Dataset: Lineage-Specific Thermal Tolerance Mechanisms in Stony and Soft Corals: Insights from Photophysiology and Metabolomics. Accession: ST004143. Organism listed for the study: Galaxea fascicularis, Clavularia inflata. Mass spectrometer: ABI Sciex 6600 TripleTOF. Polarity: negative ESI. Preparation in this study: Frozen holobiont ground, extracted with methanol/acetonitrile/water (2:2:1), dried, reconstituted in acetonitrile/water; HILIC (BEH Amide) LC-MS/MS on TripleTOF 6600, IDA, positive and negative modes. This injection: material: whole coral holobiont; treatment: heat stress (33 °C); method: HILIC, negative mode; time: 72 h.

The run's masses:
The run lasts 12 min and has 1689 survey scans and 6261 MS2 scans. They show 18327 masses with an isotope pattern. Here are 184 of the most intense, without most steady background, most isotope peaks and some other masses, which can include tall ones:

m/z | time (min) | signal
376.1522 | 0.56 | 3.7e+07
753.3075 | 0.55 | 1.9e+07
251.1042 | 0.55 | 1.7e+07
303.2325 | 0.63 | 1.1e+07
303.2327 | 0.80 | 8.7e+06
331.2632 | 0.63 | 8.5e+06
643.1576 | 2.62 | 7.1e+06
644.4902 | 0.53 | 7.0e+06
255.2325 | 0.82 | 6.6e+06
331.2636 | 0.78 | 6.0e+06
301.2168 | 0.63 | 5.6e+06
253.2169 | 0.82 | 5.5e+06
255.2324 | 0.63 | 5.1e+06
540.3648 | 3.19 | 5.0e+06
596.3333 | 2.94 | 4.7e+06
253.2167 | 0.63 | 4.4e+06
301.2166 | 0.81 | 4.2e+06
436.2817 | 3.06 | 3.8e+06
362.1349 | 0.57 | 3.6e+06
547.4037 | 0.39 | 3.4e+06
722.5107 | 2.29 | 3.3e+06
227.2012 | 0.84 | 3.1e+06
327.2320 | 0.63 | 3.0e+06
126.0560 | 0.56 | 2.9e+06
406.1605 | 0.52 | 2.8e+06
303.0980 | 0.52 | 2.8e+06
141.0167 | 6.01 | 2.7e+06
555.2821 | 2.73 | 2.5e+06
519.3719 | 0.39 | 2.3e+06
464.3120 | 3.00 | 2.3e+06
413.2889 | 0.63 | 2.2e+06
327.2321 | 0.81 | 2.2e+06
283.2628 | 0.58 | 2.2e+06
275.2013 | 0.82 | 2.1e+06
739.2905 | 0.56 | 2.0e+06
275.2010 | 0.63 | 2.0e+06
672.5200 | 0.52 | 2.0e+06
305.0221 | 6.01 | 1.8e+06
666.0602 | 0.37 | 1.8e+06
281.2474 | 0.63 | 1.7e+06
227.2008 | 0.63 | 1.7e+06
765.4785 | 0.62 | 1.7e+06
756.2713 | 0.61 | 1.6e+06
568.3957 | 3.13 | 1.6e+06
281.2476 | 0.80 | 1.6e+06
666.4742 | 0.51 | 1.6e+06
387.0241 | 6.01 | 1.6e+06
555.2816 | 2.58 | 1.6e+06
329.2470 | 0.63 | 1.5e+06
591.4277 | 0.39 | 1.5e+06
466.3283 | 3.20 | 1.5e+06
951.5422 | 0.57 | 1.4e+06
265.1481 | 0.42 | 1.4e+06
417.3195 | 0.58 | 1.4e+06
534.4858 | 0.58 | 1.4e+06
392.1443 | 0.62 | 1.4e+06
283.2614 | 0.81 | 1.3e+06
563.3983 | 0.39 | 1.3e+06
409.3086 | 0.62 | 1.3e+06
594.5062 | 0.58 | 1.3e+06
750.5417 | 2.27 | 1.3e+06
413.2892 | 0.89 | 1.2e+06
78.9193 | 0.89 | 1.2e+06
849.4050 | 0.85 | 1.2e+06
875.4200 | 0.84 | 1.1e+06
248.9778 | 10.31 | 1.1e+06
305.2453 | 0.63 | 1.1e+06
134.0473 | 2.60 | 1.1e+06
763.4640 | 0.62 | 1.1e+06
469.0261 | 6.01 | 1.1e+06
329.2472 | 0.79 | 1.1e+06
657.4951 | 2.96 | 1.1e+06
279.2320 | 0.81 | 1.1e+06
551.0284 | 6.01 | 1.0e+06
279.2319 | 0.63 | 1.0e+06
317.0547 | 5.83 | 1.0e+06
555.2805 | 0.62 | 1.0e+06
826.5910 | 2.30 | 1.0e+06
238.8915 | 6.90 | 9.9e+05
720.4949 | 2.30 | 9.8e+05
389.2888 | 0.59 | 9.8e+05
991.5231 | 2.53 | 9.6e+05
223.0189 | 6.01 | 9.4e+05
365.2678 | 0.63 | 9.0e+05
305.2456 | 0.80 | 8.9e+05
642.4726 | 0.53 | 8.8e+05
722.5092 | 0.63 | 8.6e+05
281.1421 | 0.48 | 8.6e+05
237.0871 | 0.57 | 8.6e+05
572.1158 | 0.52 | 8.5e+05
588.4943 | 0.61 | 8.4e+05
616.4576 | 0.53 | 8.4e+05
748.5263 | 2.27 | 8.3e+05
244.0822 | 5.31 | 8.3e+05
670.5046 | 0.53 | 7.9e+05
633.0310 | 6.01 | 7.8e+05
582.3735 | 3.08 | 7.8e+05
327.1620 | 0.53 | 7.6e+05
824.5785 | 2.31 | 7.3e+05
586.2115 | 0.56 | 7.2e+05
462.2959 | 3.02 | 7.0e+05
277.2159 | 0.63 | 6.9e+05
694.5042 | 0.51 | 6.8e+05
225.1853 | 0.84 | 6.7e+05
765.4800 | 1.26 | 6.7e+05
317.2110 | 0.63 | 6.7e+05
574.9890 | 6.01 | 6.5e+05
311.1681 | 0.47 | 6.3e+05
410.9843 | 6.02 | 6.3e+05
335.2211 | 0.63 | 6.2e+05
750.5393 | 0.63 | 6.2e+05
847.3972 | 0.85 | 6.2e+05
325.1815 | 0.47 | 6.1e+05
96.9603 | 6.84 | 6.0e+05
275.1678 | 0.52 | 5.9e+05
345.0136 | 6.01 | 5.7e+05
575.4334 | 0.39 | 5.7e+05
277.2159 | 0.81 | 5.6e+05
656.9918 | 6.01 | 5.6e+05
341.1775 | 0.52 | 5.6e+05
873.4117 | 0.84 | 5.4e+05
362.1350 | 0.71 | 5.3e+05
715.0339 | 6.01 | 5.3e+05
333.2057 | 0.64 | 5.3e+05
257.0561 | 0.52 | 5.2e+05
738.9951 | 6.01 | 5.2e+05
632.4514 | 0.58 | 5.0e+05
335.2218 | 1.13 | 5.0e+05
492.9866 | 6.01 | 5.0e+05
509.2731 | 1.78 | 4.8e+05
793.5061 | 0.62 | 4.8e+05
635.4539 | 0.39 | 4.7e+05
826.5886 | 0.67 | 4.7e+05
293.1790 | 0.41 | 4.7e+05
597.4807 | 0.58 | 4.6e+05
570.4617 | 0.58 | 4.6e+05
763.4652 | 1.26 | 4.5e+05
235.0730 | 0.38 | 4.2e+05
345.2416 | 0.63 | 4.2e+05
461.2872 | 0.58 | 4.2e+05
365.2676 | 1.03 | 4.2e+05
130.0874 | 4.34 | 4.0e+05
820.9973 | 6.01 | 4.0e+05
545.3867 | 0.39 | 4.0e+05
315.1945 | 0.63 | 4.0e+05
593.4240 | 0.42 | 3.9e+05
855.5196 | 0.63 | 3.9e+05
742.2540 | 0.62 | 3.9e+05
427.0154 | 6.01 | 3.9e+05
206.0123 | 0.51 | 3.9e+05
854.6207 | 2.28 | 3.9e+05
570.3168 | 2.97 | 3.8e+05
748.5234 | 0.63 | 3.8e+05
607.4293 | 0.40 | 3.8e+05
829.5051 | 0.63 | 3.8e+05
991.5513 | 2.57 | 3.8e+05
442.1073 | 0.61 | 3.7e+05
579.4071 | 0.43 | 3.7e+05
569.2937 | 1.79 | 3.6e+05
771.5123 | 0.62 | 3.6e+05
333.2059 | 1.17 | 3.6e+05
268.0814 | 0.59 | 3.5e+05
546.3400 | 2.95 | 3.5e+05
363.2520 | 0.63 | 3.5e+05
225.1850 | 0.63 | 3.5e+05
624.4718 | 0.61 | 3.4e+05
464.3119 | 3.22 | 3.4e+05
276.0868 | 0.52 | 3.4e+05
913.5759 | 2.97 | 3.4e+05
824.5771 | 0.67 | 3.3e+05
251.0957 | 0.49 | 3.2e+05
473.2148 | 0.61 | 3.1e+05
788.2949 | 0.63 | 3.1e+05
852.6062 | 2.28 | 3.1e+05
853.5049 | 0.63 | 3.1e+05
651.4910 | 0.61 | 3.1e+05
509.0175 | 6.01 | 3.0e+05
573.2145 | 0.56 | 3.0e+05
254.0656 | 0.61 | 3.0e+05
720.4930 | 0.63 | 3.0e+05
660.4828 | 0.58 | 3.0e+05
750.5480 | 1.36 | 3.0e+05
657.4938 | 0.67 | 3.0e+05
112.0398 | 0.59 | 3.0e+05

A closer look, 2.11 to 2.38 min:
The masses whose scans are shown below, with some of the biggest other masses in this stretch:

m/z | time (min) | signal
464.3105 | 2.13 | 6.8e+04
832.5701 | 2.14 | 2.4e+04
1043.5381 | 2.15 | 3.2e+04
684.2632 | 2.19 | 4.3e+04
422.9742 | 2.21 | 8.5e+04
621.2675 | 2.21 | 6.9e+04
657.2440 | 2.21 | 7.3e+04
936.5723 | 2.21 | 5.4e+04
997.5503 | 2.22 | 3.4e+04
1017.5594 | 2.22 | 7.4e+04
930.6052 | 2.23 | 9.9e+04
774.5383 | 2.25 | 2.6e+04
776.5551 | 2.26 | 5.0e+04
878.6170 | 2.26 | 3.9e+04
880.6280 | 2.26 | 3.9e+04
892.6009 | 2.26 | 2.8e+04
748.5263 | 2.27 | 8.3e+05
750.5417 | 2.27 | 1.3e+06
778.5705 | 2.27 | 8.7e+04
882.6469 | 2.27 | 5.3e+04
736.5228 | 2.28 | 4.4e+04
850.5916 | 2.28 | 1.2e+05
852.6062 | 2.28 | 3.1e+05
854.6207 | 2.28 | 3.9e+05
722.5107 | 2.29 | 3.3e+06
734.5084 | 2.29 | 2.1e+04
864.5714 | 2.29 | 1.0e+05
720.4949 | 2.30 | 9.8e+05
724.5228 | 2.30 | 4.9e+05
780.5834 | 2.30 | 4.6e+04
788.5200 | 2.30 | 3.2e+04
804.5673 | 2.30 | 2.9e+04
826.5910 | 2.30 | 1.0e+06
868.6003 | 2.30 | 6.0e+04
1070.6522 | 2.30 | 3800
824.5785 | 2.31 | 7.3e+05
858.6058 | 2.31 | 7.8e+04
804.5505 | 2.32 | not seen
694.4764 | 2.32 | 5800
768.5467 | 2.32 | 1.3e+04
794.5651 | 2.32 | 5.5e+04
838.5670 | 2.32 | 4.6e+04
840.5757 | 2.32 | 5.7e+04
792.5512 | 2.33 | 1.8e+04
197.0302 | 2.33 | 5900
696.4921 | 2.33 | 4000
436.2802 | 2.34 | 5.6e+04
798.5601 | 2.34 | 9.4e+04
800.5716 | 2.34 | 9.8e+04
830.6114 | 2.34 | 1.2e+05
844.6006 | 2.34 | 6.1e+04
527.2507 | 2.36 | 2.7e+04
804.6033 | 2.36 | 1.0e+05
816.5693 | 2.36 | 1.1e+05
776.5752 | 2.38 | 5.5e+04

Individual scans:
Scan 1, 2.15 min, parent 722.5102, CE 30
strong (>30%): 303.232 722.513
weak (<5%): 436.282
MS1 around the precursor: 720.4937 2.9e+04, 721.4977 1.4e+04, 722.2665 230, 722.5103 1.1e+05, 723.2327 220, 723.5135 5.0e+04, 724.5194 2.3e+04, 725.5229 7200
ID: Ion C41H73NO7P-, likely [M-H]- of C41H74NO7P; structure open. (p = 0.99). Class: Glycerophospholipids.
Peak assignments: 303.232 C20H31O2-; 436.282 C21H43NO6P-; 722.513 C41H73NO7P- precursor

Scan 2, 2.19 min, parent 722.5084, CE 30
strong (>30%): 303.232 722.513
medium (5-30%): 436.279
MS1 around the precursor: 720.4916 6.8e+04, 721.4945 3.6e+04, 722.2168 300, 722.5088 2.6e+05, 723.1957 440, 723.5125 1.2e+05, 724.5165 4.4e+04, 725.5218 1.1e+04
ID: Ion C41H73NO7P-, likely [M-H]- of C41H74NO7P; structure open. (p = 1.00). Class: Glycerophospholipids.
Peak assignments: 303.232 C20H31O2-; 722.513 C41H73NO7P- precursor

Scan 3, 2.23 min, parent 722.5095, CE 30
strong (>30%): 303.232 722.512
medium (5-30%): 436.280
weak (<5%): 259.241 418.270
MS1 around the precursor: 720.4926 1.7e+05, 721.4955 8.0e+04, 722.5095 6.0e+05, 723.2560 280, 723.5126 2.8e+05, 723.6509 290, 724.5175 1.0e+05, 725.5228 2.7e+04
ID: Ion C41H73NO7P-, likely [M-H]- of C41H74NO7P; structure open. (p = 1.00). Class: Glycerophospholipids.
Peak assignments: 303.232 C20H31O2-; 436.280 C21H43NO6P-; 722.512 C41H73NO7P- precursor

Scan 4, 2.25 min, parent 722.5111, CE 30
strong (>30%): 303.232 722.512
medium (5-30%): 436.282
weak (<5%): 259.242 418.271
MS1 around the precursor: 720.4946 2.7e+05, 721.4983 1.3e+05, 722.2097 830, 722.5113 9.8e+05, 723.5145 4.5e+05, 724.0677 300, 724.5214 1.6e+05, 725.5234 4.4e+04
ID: Ion C41H73NO7P-, likely [M-H]- of C41H74NO7P; structure open. (p = 0.99). Class: Glycerophospholipids.
Peak assignments: 303.232 C20H31O2-; 436.282 C21H43NO6P-; 722.512 C41H73NO7P- precursor

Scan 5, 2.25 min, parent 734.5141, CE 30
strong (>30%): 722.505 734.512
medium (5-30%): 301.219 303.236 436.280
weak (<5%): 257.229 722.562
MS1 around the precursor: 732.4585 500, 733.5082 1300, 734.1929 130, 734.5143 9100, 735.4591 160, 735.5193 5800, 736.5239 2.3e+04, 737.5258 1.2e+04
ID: Composition C42H73NO7P-; not identified further. A better scan would help confirm this.

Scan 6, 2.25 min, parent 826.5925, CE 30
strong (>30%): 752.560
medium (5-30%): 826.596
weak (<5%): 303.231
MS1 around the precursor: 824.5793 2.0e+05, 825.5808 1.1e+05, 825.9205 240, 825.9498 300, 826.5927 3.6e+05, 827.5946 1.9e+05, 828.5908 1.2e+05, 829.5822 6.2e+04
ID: Ion C46H85NO9P-, likely [M+CH3COO]- of C44H82NO7P; structure open. (p = 0.92).
Peak assignments: 303.231 C20H31O2-; 752.560 C43H79NO7P-; 826.596 C46H85NO9P- precursor

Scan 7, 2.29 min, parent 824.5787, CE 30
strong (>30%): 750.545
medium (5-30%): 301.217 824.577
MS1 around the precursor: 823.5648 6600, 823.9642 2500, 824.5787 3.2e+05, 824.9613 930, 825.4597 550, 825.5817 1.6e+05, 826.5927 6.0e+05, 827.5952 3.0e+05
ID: Composition C46H83NO9P-; not identified further. (p = 0.99). Class: Glycerophospholipids.
Peak assignments: 301.217 C20H29O2-; 750.545 C43H77NO7P-; 824.577 C46H83NO9P- precursor

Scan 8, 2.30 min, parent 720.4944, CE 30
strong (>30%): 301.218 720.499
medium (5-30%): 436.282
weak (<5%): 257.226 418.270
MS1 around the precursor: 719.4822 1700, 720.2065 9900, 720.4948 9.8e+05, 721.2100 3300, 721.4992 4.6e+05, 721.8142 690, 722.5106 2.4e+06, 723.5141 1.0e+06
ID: A weak lead: PE O-36:6, C41H72NO7P, [M-H]-. (p = 0.52).
Peak assignments: 257.226 C19H29-; 301.218 C20H29O2-; 436.282 C21H43NO6P-; 720.499 C41H71NO7P- precursor

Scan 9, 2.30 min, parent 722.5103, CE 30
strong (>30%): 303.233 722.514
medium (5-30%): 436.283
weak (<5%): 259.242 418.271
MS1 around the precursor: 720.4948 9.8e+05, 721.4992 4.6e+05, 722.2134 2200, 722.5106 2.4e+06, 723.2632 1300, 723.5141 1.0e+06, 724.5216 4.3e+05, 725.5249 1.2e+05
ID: Composition C41H73NO7P-; not identified further. (p = 1.00). Class: Glycerophospholipids.
Peak assignments: 303.233 C20H31O2-; 436.283 C21H43NO6P-; 722.514 C41H73NO7P- precursor

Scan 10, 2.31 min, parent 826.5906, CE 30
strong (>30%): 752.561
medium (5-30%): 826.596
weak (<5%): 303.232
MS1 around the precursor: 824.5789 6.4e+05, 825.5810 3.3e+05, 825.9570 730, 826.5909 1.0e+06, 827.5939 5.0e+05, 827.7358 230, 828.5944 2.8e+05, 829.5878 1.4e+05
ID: Lipid PC O-36:4 (C44H82NO7P, [M+CH3COO]-); chains and positions are not fixed. (p = 0.93).
Peak assignments: 303.232 C20H31O2-; 752.561 C43H79NO7P-; 826.596 C46H85NO9P- precursor

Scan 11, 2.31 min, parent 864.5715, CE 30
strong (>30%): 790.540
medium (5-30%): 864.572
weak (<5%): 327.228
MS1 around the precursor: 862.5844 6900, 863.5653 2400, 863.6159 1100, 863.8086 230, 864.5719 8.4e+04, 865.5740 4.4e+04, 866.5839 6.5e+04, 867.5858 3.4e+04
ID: Probably PC 38:6, C46H80NO8P, as [M+CH3COO]-. (p = 0.84).
Peak assignments: 790.540 C45H77NO8P-; 864.572 C48H83NO10P- precursor

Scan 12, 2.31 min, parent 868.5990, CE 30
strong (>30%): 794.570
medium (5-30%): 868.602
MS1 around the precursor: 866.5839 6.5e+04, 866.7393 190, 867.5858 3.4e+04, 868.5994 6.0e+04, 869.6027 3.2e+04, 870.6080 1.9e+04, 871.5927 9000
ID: Tentative composition C48H87NO10P-. (p = 0.82).
Peak assignments: 794.570 C45H81NO8P-; 868.602 C48H87NO10P- precursor

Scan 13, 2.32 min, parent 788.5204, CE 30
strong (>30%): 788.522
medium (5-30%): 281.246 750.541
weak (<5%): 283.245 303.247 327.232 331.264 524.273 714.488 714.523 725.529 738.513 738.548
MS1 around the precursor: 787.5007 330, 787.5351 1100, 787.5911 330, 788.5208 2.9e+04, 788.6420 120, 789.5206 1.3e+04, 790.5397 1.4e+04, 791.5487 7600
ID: Tentative composition C45H75NO8P-. A better scan would help confirm this.

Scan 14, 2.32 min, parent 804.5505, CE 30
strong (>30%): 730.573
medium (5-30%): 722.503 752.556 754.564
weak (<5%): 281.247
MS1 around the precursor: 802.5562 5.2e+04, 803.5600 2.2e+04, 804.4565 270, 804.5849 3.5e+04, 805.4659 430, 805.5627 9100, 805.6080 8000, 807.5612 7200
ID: Tentative composition C46H79NO8P-.

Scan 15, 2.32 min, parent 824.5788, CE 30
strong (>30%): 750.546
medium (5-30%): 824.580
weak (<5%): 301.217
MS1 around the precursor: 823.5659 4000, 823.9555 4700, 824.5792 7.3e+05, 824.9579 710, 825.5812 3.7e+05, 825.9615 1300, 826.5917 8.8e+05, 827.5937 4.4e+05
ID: A weak lead: PC O-36:5, C44H80NO7P, [M+CH3COO]-. (p = 0.57).
Peak assignments: 301.217 C20H29O2-; 750.546 C43H77NO7P-; 824.580 C46H83NO9P- precursor

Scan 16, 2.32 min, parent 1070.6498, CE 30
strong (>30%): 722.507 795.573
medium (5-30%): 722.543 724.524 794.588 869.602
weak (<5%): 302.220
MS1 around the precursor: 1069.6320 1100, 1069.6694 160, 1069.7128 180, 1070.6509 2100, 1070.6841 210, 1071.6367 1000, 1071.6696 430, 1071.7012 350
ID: [M+Cl]- of C53H93N7O13; a weak lead is Surfactin C, CC(C)CCCCCCCCCC1CC(O)=NC(CCC(=O)O)C(O)=NC(CC(C)C)C(O)=NC(CC(C)C)C(O)=NC(C(C)C)C(O)=NC(CC(=O)O)C(O)=NC(CC(C)C)C(O)=NC(CC(C)C)C(=O)O1 or something close to it. (p = 0.61)

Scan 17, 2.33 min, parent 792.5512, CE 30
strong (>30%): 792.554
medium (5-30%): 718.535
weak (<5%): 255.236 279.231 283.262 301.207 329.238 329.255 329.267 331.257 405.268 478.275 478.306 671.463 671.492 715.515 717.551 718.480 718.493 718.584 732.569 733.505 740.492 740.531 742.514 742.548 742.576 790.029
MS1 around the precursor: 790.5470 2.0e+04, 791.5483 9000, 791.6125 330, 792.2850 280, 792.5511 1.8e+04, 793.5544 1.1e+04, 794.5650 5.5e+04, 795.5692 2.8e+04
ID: Tentative composition C45H79NO8P-.

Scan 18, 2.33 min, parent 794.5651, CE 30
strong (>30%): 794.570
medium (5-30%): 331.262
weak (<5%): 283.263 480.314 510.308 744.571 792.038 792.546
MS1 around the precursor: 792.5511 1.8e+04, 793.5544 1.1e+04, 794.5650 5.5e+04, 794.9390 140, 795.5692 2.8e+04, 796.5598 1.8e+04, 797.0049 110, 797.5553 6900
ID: Comes out with scan 12, which has this ion among its fragments, so it may be a piece formed before the scan. Without that clue: A weak lead: PE 40:4, C45H82NO8P, [M-H]-. (p = 0.50).
Peak assignments: 283.263 C18H35O2-; 331.262 C22H35O2-; 794.570 C45H81NO8P- precursor

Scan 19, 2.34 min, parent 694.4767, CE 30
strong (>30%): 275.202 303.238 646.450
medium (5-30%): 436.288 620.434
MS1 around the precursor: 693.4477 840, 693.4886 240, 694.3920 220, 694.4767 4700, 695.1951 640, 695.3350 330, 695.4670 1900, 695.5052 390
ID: Tentative composition C39H69NO7P-. A better scan would help confirm this.

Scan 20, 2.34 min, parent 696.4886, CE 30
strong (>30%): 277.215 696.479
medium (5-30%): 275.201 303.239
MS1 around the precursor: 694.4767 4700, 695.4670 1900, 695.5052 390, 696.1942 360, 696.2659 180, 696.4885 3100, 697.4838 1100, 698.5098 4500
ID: Tentative composition C39H69NO7P-. What was isolated is the M+2 isotope of that ion.

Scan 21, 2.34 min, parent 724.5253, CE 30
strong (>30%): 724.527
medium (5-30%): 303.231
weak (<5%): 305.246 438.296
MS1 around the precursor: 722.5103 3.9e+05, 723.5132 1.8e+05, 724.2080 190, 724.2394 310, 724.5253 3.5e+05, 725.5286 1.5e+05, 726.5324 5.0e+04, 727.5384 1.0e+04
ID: Ion C41H75NO7P-, likely [M-H]- of C41H76NO7P; structure open. (p = 0.99).
Peak assignments: 303.231 C20H31O2-; 305.246 C20H33O2-; 438.296 C21H45NO6P-; 724.527 C41H75NO7P- precursor

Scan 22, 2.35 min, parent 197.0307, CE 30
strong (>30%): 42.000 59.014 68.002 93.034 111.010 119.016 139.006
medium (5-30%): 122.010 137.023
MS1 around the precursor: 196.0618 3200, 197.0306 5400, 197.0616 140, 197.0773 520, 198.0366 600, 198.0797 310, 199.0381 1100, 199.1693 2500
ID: Tentative composition C6H5N4O4-. A better scan would help confirm this.

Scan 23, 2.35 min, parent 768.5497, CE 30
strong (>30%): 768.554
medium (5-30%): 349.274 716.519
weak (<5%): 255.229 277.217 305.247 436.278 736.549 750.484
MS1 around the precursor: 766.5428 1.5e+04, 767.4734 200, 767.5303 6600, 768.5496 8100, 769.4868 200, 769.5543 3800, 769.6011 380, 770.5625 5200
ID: Tentative composition C43H79NO8P-. Another ion of the same compound would help confirm this. (p = 0.65).
Peak assignments: 277.217 C18H29O2-; 305.247 C20H33O2-; 349.274 C22H37O3-; 716.519 C39H75NO8P-; 768.554 C43H79NO8P- precursor

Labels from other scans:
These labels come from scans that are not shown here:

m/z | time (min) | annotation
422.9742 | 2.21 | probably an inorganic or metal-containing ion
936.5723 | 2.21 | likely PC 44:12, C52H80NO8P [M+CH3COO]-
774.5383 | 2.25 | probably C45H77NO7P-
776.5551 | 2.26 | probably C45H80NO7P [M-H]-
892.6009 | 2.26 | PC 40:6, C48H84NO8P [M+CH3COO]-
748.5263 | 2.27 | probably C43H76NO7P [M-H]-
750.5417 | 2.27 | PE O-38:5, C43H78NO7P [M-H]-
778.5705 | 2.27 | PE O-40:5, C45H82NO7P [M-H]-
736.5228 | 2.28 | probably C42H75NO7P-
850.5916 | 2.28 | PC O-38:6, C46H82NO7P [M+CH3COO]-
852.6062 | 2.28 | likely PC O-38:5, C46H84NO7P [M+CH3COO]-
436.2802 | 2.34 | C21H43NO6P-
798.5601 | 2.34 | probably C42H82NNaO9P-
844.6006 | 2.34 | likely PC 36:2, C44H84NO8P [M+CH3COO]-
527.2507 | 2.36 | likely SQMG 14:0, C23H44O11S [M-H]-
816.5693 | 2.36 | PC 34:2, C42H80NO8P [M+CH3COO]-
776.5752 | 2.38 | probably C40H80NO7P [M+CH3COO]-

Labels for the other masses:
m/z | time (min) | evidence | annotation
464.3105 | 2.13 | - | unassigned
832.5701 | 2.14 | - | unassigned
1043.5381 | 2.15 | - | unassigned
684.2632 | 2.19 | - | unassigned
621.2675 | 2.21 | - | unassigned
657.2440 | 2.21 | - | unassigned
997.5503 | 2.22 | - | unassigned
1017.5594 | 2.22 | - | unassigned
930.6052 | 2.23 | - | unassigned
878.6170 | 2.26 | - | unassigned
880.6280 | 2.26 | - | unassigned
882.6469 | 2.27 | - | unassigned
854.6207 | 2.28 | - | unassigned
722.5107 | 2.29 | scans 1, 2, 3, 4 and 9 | probably C41H74NO7P [M-H]-
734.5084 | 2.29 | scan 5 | probably C42H73NO7P-
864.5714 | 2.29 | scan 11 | likely PC 38:6, C46H80NO8P [M+CH3COO]-
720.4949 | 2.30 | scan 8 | tentatively PE O-36:6, C41H72NO7P [M-H]-
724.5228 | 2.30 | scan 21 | probably C41H76NO7P [M-H]-
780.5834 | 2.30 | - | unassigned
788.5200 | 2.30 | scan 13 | tentatively C45H75NO8P-
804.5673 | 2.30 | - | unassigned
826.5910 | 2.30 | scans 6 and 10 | PC O-36:4, C44H82NO7P [M+CH3COO]-
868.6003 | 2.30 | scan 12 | tentatively C48H87NO10P-
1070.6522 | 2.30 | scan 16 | tentatively Surfactin C or an isomer, C53H93N7O13 [M+Cl]-
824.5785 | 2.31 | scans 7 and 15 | tentatively PC O-36:5, C44H80NO7P [M+CH3COO]-
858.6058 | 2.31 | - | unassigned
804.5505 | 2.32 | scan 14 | tentatively C46H79NO8P- (not in the survey scan, so doubtful)
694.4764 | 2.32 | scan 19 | tentatively C39H69NO7P-
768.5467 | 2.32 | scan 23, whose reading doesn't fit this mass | unassigned
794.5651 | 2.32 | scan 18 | tentatively PE 40:4, C45H82NO8P [M-H]-
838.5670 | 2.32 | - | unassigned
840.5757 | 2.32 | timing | probably [M+HCOO]- of the molecule that gives 794.5651 (tentatively PE 40:4)
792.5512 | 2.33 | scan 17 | tentatively C45H79NO8P-
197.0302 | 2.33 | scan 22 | tentatively C6H5N4O4-
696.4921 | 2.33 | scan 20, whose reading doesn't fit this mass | unassigned
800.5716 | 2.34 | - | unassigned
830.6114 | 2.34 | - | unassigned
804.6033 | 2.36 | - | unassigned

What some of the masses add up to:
- At 2.32 min, 2 masses probably come from one molecule, tentatively PE 40:4 (C45H82NO8P): 794.5651 [M-H]- and 840.5757 [M+HCOO]-.